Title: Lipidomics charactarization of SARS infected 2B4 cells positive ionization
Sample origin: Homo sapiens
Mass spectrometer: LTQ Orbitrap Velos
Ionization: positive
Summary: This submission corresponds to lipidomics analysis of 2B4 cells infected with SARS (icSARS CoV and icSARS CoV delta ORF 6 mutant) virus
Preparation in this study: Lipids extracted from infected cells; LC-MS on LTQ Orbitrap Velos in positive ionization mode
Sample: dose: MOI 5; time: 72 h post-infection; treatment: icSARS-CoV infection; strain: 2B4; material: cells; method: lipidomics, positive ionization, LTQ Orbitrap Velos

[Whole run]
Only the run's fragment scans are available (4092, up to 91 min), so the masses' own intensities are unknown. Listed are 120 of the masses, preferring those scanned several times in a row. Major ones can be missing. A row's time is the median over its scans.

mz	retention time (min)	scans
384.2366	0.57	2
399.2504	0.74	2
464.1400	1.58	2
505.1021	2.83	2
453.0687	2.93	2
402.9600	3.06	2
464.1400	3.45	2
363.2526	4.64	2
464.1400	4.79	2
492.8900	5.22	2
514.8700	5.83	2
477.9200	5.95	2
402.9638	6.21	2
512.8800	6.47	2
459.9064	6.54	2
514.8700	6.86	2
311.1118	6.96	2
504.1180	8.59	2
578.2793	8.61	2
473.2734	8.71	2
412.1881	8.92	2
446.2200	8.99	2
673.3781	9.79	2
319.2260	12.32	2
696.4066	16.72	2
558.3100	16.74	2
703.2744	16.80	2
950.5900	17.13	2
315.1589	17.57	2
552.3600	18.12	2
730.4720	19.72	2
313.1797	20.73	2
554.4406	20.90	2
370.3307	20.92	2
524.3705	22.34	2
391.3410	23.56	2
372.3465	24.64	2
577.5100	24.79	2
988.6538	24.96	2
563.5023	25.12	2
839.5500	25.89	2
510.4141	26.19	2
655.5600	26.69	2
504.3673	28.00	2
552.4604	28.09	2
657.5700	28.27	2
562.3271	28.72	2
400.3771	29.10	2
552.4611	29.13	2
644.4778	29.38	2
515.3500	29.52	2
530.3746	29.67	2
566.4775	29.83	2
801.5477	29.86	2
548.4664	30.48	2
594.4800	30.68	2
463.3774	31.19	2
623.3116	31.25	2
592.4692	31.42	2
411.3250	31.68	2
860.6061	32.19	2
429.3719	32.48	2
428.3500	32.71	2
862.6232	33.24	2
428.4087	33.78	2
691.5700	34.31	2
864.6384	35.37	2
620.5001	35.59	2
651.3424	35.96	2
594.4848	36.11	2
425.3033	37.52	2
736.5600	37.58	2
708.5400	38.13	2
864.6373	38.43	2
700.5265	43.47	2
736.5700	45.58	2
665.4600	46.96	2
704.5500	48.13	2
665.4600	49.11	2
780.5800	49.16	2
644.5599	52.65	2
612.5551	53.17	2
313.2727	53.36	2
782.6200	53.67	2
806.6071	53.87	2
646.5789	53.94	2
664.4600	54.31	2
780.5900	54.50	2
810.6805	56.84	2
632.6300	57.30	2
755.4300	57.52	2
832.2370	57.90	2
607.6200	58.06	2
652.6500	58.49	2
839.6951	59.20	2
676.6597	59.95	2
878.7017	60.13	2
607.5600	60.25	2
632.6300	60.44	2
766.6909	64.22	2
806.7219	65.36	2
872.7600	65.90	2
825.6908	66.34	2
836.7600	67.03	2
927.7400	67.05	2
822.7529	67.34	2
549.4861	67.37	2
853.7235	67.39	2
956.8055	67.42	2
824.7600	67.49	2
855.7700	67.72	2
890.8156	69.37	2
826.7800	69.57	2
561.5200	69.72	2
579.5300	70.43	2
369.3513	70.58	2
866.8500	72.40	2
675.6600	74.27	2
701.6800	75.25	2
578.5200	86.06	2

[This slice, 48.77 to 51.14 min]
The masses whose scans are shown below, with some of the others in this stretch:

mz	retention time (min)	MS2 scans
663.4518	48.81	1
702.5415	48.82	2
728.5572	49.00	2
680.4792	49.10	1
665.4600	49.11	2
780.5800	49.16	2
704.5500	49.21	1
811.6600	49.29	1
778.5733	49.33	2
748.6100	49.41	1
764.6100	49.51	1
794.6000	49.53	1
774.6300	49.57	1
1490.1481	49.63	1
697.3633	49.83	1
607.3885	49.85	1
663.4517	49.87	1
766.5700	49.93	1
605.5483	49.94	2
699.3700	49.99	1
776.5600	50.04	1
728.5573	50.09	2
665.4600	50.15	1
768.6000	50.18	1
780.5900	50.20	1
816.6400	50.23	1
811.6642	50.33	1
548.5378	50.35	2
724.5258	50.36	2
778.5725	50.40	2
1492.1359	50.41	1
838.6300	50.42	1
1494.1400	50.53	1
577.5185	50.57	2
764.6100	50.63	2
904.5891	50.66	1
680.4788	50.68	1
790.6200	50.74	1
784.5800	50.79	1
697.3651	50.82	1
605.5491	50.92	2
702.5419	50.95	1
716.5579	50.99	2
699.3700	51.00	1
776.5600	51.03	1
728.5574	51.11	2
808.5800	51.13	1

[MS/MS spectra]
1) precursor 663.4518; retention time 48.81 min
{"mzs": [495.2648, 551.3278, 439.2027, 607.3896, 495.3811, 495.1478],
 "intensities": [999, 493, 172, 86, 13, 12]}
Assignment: Likely Tris(2,4-di-tert-butylphenyl)phosphate, CC(C)(C)c1ccc(OP(=O)(Oc2ccc(C(C)(C)C)cc2C(C)(C)C)Oc2ccc(C(C)(C)C)cc2C(C)(C)C)c(C(C)(C)C)c1 or a close isomer (C42H63O4P, [M+H]+). Estimated probability 0.75. Likely class: Organic phosphoric acids and derivatives.
Peak assignments: 607.3896 C38H56O4P+ (loss of C4H8); 551.3278 C34H48O4P+; 495.2648 C30H40O4P+; 439.2027 C26H32O4P+
Possible structures for C42H63O4P [M+H]+ (probability): Tris(2,4-di-tert-butylphenyl)phosphate, CC(C)(C)c1ccc(OP(=O)(Oc2ccc(C(C)(C)C)cc2C(C)(C)C)Oc2ccc(C(C)(C)C)cc2C(C)(C)C)c(C(C)(C)C)c1: 0.40; tris(3,5-ditert-butylphenyl) phosphate, CC(C)(C)c1cc(OP(=O)(Oc2cc(C(C)(C)C)cc(C(C)(C)C)c2)Oc2cc(C(C)(C)C)cc(C(C)(C)C)c2)cc(C(C)(C)C)c1: 0.04; something else: 0.56

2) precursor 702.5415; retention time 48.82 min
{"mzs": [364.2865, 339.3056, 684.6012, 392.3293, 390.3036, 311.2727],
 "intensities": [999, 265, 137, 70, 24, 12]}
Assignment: Tentative composition C39H77NO7P+. This scan alone may not settle the call.

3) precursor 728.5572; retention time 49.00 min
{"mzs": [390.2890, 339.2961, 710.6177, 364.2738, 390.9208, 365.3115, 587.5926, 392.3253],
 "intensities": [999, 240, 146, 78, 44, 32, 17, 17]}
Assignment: Tentative composition C41H79NO7P+. Estimated probability 0.79. Likely class: Glycerophospholipids. This scan alone may not settle the call.

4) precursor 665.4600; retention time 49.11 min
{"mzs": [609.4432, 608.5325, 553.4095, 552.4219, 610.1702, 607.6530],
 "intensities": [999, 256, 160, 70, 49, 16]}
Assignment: Tentatively Tris(2,4-di-tert-butylphenyl)phosphate, CC(C)(C)c1ccc(OP(=O)(Oc2ccc(C(C)(C)C)cc2C(C)(C)C)Oc2ccc(C(C)(C)C)cc2C(C)(C)C)c(C(C)(C)C)c1 (C42H63O4P, [M+H]+). The selected precursor is its M+2 isotope peak. Estimated probability 0.54.

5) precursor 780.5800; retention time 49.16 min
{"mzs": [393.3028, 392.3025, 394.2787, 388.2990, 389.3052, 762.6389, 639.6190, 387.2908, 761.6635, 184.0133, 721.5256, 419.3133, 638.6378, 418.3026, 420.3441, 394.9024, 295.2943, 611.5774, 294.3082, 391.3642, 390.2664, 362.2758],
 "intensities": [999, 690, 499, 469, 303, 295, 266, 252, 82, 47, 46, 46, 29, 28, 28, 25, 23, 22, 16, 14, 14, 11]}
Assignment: Tentative composition C45H81NO7P+. The selected precursor is its M+2 isotope peak. Estimated probability 0.80.

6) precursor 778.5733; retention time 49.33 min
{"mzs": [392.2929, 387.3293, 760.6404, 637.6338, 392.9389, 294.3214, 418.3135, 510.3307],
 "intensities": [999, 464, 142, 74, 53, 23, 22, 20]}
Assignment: Tentative composition C45H81NO7P+. This scan alone may not settle the call. Estimated probability 0.78.

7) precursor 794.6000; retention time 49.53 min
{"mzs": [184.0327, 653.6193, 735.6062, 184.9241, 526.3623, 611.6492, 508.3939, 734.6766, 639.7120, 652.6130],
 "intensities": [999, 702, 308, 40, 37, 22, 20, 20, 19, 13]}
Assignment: Tentative composition C46H85NO7P+. This scan alone may not settle the call.

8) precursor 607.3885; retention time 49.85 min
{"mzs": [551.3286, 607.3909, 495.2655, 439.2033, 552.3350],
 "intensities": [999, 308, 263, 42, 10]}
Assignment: Tentative composition C38H56O4P+. This scan alone may not settle the call. Estimated probability 0.76.
Peak assignments: 607.3909 precursor; 551.3286 C34H48O4P+ (loss of C4H8); 495.2655 C30H40O4P+; 439.2033 C26H32O4P+

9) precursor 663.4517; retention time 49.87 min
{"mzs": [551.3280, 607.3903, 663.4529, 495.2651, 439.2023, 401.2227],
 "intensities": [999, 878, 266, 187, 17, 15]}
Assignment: Tentatively Tris(2,4-di-tert-butylphenyl)phosphate, CC(C)(C)c1ccc(OP(=O)(Oc2ccc(C(C)(C)C)cc2C(C)(C)C)Oc2ccc(C(C)(C)C)cc2C(C)(C)C)c(C(C)(C)C)c1 (C42H63O4P, [M+H]+). Estimated probability 0.50. Likely class: Organic phosphoric acids and derivatives.
Peak assignments: 663.4529 precursor; 607.3903 C38H56O4P+ (loss of C4H8); 551.3280 C34H48O4P+; 495.2651 C30H40O4P+
Possible structures for C42H63O4P [M+H]+ (probability): Tris(2,4-di-tert-butylphenyl)phosphate, CC(C)(C)c1ccc(OP(=O)(Oc2ccc(C(C)(C)C)cc2C(C)(C)C)Oc2ccc(C(C)(C)C)cc2C(C)(C)C)c(C(C)(C)C)c1: 0.50; something else: 0.50

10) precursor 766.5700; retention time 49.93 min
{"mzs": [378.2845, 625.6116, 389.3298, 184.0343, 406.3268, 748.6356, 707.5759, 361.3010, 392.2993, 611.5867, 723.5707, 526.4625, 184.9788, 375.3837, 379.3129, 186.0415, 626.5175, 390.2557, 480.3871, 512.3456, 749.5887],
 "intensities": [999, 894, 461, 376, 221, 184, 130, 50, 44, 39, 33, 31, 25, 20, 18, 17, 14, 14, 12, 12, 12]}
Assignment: Tentative composition C44H81NO7P+.

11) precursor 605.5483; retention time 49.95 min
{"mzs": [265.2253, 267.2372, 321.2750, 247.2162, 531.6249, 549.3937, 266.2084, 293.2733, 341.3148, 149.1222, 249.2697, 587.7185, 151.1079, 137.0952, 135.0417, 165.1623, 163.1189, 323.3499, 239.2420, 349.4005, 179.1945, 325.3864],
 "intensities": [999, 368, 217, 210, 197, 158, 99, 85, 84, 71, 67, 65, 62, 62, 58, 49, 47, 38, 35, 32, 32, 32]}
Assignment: Ion formula C39H73O4+; adduct and structure open. This scan alone may not settle the call. Some main peaks are unassigned, so the spectrum may be mixed.

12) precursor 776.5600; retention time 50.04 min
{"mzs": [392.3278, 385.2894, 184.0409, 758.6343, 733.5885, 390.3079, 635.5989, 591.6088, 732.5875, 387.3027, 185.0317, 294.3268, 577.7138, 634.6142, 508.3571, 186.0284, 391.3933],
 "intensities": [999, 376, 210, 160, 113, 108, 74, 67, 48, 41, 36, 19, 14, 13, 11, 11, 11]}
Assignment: Tentative composition C45H79NO7P+. This scan alone may not settle the call. Estimated probability 0.67.
Peak assignments: 392.3278 C21H47NO3P+; 385.2894 C29H37+

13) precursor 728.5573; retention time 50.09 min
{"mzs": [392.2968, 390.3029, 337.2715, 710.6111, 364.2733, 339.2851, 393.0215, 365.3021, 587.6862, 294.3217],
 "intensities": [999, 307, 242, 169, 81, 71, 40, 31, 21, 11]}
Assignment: Tentative composition C41H79NO7P+. This scan alone may not settle the call.

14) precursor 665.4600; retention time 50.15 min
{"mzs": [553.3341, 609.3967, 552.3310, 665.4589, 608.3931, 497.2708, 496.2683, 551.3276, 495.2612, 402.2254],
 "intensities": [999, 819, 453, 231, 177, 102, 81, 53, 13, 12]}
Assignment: Tentative composition C42H64O4P+. The selected precursor is its M+2 isotope peak.

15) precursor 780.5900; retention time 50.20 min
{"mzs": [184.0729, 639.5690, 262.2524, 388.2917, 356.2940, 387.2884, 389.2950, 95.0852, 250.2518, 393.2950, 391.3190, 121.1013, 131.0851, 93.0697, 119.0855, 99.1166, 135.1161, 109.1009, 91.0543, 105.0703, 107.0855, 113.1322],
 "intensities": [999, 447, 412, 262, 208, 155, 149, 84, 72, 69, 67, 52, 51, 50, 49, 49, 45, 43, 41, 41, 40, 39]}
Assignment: Tentative composition C45H83NO7P+. Estimated probability 0.86. Likely class: Glycerophospholipids.
Peak assignments: 639.5690 C43H75O3+; 391.3190 C25H43O3+; 387.2884 C25H39O3+; 356.2940 C24H38NO+; 262.2524 C18H32N+; 250.2518 C17H32N+; 184.0729 C5H15NO4P+; 135.1161 C10H15+; 131.0851 C10H11+; 121.1013 C9H13+; 119.0855 C9H11+; 109.1009 C8H13+; 107.0855 C8H11+; 105.0703 C8H9+; 99.1166 C7H15+; 95.0852 C7H11+; 93.0697 C7H9+; 91.0543 C7H7+

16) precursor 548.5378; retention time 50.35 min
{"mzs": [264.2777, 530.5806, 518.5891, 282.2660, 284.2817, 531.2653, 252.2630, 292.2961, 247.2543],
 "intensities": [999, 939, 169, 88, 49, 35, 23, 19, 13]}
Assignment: Ion formula C36H70NO2+; adduct and structure open. This scan alone may not settle the call. Some main peaks are unassigned, so the spectrum may be mixed.

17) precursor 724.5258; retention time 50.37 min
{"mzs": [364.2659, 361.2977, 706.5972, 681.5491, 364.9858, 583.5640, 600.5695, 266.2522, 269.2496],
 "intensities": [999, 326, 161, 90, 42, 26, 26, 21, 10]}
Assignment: Tentative composition C41H75NO7P+. This scan alone may not settle the call.

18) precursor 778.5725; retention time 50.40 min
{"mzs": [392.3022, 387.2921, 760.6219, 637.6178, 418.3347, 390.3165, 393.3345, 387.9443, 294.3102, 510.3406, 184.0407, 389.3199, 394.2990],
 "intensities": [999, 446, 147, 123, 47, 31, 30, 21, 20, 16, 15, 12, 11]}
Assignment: Ion formula C45H81NO7P+; adduct and structure open.

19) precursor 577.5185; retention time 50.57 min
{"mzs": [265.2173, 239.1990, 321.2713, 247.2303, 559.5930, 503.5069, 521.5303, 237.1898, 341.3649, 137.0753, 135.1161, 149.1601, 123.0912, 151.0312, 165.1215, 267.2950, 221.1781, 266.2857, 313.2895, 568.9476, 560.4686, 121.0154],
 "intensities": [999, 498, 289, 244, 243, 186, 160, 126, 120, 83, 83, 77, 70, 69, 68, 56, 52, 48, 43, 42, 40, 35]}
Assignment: Tentative composition C37H69O4+.

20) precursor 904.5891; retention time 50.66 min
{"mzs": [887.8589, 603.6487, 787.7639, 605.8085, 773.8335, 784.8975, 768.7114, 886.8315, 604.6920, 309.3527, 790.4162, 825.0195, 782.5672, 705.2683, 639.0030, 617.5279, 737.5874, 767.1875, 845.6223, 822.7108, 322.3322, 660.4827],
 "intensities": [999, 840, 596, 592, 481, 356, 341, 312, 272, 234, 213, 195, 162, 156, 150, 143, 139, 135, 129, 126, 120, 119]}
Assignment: Tentative composition C47H87NO13P+. Some main peaks are unassigned, so the spectrum may be mixed.

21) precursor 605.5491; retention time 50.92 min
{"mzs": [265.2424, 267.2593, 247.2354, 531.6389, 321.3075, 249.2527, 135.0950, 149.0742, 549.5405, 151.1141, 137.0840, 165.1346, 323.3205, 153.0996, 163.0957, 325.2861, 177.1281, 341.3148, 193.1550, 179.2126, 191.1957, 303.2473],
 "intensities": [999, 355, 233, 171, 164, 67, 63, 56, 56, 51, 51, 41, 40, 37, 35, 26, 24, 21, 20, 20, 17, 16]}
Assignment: Tentative composition C39H73O4+. Some main peaks are unassigned, so the spectrum may be mixed.

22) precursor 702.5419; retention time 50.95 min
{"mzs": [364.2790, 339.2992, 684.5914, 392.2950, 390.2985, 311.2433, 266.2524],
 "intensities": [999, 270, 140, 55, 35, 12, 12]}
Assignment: Ion formula C39H77NO7P+; adduct and structure open. This scan alone may not settle the call.

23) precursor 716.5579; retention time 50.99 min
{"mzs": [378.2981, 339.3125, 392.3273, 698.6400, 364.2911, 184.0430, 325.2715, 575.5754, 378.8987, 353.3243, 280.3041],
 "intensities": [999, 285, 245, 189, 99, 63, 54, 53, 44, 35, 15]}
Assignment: Tentative composition C40H79NO7P+. This scan alone may not settle the call.

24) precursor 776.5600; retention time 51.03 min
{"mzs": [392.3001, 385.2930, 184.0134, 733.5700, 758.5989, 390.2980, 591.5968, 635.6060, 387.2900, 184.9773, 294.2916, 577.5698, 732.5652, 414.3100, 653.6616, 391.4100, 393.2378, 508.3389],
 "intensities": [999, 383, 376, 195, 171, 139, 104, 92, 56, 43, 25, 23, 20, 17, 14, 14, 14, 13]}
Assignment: Tentative composition C45H79NO7P+. This scan alone may not settle the call.

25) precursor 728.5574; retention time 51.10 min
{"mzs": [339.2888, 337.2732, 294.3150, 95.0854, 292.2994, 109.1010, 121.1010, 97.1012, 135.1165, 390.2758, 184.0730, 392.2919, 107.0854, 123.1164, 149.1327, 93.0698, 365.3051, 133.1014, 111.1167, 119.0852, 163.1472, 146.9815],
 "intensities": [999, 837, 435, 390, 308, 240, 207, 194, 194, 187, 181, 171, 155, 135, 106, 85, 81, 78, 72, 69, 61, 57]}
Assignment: C41H79NO7P+; most likely C41H78NO7P as [M+H]+. No structure assigned. Estimated probability 0.97. Likely class: Glycerophospholipids.
Peak assignments: 392.2919 C20H43NO4P+; 390.2758 C20H41NO4P+; 365.3051 C23H41O3+; 339.2888 C21H39O3+; 337.2732 C21H37O3+; 294.3150 C20H40N+; 292.2994 C20H38N+; 184.0730 C5H15NO4P+; 163.1472 C12H19+; 149.1327 C11H17+; 135.1165 C10H15+; 133.1014 C10H13+; 123.1164 C9H15+; 121.1010 C9H13+; 119.0852 C9H11+; 111.1167 C8H15+; 109.1010 C8H13+; 107.0854 C8H11+; 97.1012 C7H13+; 95.0854 C7H11+; 93.0698 C7H9+

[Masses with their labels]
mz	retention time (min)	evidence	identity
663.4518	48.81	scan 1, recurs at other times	likely Tris(2,4-di-tert-butylphenyl)phosphate or an isomer, C42H63O4P [M+H]+, usually a lab contaminant (perhaps background, or a peak's tail)
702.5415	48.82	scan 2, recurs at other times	tentatively C39H77NO7P+ (perhaps background, or a peak's tail)
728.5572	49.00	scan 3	tentatively C41H79NO7P+
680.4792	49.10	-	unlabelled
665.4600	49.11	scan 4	perhaps an isotope peak of C42H64O4P+
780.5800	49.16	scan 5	perhaps an isotope peak of C45H81NO7P+
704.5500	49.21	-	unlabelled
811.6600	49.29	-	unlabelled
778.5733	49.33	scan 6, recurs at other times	tentatively C45H81NO7P+ (perhaps background, or a peak's tail)
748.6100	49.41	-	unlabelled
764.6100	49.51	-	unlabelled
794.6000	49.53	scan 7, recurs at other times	tentatively C46H85NO7P+ (perhaps background, or a peak's tail)
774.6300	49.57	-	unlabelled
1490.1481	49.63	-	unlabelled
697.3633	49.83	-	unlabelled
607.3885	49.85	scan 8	tentatively C38H56O4P+
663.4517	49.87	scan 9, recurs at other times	tentatively Tris(2,4-di-tert-butylphenyl)phosphate, C42H63O4P [M+H]+, usually a lab contaminant (perhaps background, or a peak's tail)
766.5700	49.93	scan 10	tentatively C44H81NO7P+
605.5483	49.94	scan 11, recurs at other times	probably C39H73O4+ (the spectrum may be mixed) (perhaps background, or a peak's tail)
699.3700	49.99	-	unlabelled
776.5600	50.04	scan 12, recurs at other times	tentatively C45H79NO7P+ (perhaps background, or a peak's tail)
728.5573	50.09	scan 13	tentatively C41H79NO7P+
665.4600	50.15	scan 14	perhaps an isotope peak of C42H64O4P+
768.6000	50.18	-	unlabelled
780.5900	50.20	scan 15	tentatively C45H83NO7P+
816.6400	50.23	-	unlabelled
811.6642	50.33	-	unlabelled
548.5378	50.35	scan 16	probably C36H70NO2+ (the spectrum may be mixed)
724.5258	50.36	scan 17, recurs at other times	tentatively C41H75NO7P+ (perhaps background, or a peak's tail)
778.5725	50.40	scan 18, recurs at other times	probably C45H81NO7P+ (perhaps background, or a peak's tail)
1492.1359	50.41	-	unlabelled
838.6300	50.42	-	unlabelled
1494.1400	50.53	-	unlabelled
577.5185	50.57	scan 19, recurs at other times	tentatively C37H69O4+ (perhaps background, or a peak's tail)
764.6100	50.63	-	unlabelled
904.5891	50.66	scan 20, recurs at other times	tentatively C47H87NO13P+ (the spectrum may be mixed) (perhaps background, or a peak's tail)
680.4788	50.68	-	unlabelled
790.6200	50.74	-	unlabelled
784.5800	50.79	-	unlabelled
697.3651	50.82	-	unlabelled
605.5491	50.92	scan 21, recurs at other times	tentatively C39H73O4+ (the spectrum may be mixed) (perhaps background, or a peak's tail)
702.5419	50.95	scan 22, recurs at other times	probably C39H77NO7P+ (perhaps background, or a peak's tail)
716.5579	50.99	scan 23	tentatively C40H79NO7P+
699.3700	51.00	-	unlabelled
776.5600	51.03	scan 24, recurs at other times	tentatively C45H79NO7P+ (perhaps background, or a peak's tail)
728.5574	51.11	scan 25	probably C41H78NO7P [M+H]+
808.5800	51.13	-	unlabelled